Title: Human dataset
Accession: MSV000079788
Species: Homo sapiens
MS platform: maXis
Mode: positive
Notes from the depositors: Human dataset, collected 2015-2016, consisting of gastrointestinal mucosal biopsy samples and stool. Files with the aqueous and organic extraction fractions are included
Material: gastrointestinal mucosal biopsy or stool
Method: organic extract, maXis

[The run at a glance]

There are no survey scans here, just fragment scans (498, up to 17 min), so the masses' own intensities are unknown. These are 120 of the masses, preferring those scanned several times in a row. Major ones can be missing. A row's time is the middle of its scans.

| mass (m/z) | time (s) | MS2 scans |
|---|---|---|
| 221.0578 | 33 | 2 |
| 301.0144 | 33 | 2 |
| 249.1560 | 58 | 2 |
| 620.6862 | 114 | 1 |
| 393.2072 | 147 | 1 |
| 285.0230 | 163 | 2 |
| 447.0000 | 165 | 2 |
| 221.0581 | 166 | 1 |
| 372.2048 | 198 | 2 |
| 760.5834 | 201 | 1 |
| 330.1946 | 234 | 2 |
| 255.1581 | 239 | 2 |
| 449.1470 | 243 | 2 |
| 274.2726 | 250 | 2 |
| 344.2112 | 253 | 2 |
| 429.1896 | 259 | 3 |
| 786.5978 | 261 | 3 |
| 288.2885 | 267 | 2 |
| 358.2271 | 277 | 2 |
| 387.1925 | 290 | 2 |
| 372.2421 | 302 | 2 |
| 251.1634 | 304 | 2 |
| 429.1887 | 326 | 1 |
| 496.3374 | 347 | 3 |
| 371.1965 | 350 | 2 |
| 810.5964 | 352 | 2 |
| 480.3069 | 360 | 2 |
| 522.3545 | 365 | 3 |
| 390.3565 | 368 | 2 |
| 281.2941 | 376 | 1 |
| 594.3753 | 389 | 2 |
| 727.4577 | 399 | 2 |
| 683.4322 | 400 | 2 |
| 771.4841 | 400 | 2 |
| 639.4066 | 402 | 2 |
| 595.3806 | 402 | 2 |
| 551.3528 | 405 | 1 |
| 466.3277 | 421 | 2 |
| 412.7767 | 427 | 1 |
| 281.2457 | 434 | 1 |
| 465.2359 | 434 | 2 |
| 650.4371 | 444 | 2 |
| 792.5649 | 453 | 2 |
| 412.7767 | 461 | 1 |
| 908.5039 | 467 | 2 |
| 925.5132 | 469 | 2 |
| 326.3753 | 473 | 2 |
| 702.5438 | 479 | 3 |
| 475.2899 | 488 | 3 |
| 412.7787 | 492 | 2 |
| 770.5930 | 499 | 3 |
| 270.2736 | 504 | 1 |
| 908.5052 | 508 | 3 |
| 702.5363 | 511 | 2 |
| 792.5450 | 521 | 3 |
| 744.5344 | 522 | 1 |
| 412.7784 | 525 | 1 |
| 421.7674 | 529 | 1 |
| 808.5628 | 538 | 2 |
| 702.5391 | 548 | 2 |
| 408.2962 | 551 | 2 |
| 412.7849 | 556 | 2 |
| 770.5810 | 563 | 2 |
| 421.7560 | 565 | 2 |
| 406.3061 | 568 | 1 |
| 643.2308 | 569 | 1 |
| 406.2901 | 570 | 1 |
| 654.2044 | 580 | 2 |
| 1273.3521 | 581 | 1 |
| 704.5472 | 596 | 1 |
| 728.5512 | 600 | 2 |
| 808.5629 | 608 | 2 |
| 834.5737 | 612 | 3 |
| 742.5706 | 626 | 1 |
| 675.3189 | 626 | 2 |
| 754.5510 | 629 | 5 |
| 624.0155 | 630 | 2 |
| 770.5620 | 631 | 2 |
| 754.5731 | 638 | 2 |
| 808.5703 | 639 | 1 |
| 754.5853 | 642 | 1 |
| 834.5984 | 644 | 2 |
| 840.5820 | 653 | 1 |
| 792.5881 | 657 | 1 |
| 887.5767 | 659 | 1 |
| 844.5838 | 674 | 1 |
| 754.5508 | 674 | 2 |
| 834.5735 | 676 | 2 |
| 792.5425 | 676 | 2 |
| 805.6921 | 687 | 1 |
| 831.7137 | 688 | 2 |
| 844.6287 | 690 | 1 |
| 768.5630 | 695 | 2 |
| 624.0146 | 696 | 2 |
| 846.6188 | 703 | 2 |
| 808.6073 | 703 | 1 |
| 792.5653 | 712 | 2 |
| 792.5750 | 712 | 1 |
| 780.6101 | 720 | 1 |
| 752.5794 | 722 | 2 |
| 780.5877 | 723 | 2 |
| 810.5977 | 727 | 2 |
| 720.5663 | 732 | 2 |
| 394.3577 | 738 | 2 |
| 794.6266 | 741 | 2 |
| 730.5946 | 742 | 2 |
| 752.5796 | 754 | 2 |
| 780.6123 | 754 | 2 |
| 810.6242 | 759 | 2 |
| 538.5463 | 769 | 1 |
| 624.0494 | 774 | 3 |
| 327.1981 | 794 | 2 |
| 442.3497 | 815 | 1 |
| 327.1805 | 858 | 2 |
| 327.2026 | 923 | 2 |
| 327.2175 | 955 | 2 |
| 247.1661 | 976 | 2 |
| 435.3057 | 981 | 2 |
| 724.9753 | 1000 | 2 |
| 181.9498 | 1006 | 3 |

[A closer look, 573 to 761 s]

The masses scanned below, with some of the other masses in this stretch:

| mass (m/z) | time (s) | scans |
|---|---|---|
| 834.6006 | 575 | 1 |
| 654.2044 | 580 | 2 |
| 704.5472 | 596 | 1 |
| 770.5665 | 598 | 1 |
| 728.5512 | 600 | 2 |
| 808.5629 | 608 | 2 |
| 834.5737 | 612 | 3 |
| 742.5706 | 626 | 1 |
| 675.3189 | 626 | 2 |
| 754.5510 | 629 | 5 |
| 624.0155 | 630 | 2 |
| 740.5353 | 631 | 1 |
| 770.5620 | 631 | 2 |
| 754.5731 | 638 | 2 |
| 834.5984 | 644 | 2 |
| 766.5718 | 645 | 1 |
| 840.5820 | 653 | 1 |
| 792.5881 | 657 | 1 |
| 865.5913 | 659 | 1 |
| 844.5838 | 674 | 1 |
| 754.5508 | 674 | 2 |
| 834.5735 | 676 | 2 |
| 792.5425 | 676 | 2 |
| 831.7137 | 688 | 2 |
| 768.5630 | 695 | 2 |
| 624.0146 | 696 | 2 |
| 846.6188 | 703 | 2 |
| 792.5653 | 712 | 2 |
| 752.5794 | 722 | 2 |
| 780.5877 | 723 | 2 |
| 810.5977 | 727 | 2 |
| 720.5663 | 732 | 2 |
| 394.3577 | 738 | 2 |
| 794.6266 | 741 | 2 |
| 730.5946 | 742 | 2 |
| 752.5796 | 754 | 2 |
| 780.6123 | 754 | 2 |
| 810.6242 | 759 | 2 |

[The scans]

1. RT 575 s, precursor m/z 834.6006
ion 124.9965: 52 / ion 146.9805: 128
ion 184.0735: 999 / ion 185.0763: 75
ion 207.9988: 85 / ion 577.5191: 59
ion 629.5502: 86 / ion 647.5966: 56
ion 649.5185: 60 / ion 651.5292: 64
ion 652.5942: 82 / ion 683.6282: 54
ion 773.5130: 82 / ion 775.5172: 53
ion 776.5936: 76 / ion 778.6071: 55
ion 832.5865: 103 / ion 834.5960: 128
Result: C48H85NO8P+; most likely C48H84NO8P as [M+H]+. No structure assigned. Likely class: Glycerophospholipids.
Assigned peaks: 207.9988 C5H7NO6P+; 577.5191 C37H69O4+; 629.5502 C41H73O4+; 647.5966 C42H79O4+; 776.5936 C46H83NO6P+ loss of C2H2O2; 778.6071 C46H85NO6P+ loss of C2O2; 834.5960 precursor

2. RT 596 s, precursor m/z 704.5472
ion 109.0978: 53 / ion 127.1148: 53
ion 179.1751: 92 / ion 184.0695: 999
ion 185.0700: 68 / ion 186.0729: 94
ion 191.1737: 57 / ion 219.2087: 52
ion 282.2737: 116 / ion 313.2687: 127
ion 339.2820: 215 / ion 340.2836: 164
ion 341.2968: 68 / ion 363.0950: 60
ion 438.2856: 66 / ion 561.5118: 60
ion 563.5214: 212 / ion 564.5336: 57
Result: Ion formula probably C39H77NO7P+. The selected precursor is its M+2 isotope peak.

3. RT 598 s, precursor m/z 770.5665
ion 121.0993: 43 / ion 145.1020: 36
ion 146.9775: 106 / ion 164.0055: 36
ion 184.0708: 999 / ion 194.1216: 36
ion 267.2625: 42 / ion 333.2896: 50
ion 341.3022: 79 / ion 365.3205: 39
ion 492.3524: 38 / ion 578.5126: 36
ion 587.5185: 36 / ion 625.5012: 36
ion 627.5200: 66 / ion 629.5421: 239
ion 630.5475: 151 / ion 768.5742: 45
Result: Ion formula C43H81NO8P+; adduct and structure open.

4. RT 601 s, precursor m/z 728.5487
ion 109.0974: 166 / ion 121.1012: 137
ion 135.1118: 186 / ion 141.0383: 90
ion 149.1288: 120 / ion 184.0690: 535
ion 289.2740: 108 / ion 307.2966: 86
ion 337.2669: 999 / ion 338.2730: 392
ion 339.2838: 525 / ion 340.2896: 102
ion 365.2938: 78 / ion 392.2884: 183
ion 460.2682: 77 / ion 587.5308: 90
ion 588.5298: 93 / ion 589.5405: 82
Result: By mass alone: 135.1118 C5H15N2O2+, 121.1012 C9H13+.

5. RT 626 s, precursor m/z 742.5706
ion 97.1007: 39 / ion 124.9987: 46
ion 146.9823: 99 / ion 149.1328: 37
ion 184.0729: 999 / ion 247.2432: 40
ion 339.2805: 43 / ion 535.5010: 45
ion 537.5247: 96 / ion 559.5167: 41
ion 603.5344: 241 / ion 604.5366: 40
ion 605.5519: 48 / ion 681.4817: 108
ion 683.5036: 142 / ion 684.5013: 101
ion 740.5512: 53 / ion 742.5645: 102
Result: C42H81NO7P+; most likely C42H80NO7P as [M+H]+. No structure assigned. Likely class: Glycerophospholipids.
Assigned peaks: 124.9987 C2H6O4P+; 247.2432 C18H31+; 537.5247 C35H69O3+; 559.5167 C34H72O3P+; 603.5344 C39H71O4+; 605.5519 C39H73O4+; 683.5036 C39H72O7P+ loss of C3H9N; 742.5645 precursor

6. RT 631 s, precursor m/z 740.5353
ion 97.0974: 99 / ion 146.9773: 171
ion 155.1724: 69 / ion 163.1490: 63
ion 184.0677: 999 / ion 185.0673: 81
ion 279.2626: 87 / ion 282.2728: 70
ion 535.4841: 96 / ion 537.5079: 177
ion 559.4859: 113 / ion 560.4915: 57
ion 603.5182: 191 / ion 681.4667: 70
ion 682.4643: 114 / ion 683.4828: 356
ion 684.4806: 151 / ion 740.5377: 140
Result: By mass alone: 163.1490 C12H19+.

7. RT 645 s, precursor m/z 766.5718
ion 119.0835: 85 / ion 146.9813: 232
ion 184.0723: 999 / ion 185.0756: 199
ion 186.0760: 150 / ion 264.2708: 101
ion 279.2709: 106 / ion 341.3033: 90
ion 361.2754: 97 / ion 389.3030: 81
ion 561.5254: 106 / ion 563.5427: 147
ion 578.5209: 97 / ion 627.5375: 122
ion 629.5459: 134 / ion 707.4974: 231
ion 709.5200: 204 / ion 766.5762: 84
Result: Ion formula probably C44H81NO7P+. Likely class: Glycerophospholipids.
Assigned peaks: 341.3033 C21H41O3+; 389.3030 C25H41O3+; 578.5209 C33H73NO4P+; 627.5375 C41H71O4+; 629.5459 C41H73O4+; 707.4974 C41H72O7P+ loss of C3H9N; 709.5200 C41H74O7P+ loss of C3H7N; 766.5762 precursor

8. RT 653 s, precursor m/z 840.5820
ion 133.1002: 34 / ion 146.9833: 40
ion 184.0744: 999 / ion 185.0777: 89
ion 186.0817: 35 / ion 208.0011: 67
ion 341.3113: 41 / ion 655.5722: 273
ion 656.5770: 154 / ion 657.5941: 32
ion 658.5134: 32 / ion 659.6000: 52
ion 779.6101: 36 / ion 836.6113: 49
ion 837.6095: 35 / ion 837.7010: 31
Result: Ion formula probably C48H84NNaO7P+. Likely class: Glycerophospholipids. This ion alone may not settle the call.
Assigned peaks: 146.9833 C4H4O4P+; 659.6000 C43H79O4+

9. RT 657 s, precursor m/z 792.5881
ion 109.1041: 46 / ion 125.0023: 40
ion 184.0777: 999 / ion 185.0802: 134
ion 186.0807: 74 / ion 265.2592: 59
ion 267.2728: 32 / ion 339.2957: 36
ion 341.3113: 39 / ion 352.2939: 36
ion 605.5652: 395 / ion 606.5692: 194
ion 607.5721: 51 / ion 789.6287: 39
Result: Ion formula probably C46H83NO7P+. This spectrum alone may not be enough to confirm it. Some main peaks are unassigned, so the spectrum may be mixed.

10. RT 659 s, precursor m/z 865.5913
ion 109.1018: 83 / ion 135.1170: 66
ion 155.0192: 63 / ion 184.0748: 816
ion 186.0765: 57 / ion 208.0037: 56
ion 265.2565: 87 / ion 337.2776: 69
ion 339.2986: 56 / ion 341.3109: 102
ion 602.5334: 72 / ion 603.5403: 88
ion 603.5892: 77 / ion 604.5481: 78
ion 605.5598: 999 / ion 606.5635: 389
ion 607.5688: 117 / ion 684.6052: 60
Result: By mass alone: 135.1170 C10H15+, 109.1018 C8H13+.

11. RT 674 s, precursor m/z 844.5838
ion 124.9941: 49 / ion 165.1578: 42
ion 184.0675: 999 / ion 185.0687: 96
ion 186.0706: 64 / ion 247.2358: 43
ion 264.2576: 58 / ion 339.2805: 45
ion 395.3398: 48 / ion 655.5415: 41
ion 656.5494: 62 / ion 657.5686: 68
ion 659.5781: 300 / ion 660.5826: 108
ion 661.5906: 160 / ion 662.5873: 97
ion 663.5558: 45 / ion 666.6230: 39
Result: Ion formula probably C49H83NO8P+. Some main peaks are unassigned, so the spectrum may be mixed.

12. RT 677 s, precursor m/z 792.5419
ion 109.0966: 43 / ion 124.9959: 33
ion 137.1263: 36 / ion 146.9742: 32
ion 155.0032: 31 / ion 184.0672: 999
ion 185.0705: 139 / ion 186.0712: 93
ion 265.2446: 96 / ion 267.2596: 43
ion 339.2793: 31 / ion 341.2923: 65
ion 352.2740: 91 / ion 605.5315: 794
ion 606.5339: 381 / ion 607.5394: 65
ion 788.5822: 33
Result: Ion formula probably C43H80NNaO8P+. This ion alone may not settle the call.

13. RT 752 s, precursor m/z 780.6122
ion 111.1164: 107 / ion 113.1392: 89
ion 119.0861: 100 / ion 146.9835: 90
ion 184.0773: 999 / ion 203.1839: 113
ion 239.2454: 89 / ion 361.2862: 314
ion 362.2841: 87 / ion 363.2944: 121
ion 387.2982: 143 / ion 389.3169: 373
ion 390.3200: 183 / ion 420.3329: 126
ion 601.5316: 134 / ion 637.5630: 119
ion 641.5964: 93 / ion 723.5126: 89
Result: By mass alone: 119.0861 C9H11+, 111.1164 C8H15+.

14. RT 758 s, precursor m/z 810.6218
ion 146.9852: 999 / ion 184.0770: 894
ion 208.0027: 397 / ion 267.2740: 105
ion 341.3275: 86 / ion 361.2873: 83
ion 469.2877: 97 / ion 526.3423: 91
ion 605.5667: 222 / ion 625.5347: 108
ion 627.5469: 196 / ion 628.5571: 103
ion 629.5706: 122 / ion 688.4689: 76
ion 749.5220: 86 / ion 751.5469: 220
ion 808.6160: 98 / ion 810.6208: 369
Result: Neutral losses: C3H9N to 751.5469.

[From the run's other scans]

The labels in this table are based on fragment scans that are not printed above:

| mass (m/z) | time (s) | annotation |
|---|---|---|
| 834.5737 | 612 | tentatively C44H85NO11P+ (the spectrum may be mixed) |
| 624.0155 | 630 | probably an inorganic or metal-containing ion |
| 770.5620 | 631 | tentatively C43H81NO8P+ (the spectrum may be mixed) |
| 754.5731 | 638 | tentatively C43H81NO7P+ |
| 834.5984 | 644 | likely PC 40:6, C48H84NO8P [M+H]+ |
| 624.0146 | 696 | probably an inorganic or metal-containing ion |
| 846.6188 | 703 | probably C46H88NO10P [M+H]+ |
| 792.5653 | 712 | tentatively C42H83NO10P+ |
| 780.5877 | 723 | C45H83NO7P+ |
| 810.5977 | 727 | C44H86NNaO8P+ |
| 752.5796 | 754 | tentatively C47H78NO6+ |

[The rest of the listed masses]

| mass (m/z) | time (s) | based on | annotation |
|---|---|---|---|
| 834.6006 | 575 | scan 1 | probably C48H84NO8P [M+H]+ |
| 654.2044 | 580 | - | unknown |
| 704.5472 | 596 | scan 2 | perhaps an isotope peak of C39H77NO7P+ |
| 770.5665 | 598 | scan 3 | probably C43H81NO8P+ |
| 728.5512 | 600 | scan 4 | unknown |
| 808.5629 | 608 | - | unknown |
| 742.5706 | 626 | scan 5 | probably C42H80NO7P [M+H]+ |
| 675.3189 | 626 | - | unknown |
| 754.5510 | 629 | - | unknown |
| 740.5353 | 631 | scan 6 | unknown |
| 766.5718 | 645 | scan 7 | tentatively C44H81NO7P+ |
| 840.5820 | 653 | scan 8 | tentatively C48H84NNaO7P+ |
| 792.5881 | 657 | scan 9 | tentatively C46H83NO7P+ (the spectrum may be mixed) |
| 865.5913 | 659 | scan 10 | unknown |
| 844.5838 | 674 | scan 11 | tentatively C49H83NO8P+ (the spectrum may be mixed) |
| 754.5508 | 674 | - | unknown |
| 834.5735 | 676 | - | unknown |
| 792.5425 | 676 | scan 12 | tentatively C43H80NNaO8P+ |
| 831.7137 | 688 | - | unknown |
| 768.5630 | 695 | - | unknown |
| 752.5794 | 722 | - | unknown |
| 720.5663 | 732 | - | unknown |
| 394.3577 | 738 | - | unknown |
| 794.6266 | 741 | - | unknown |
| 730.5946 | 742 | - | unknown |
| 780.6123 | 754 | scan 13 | unknown |
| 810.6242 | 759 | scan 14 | unknown |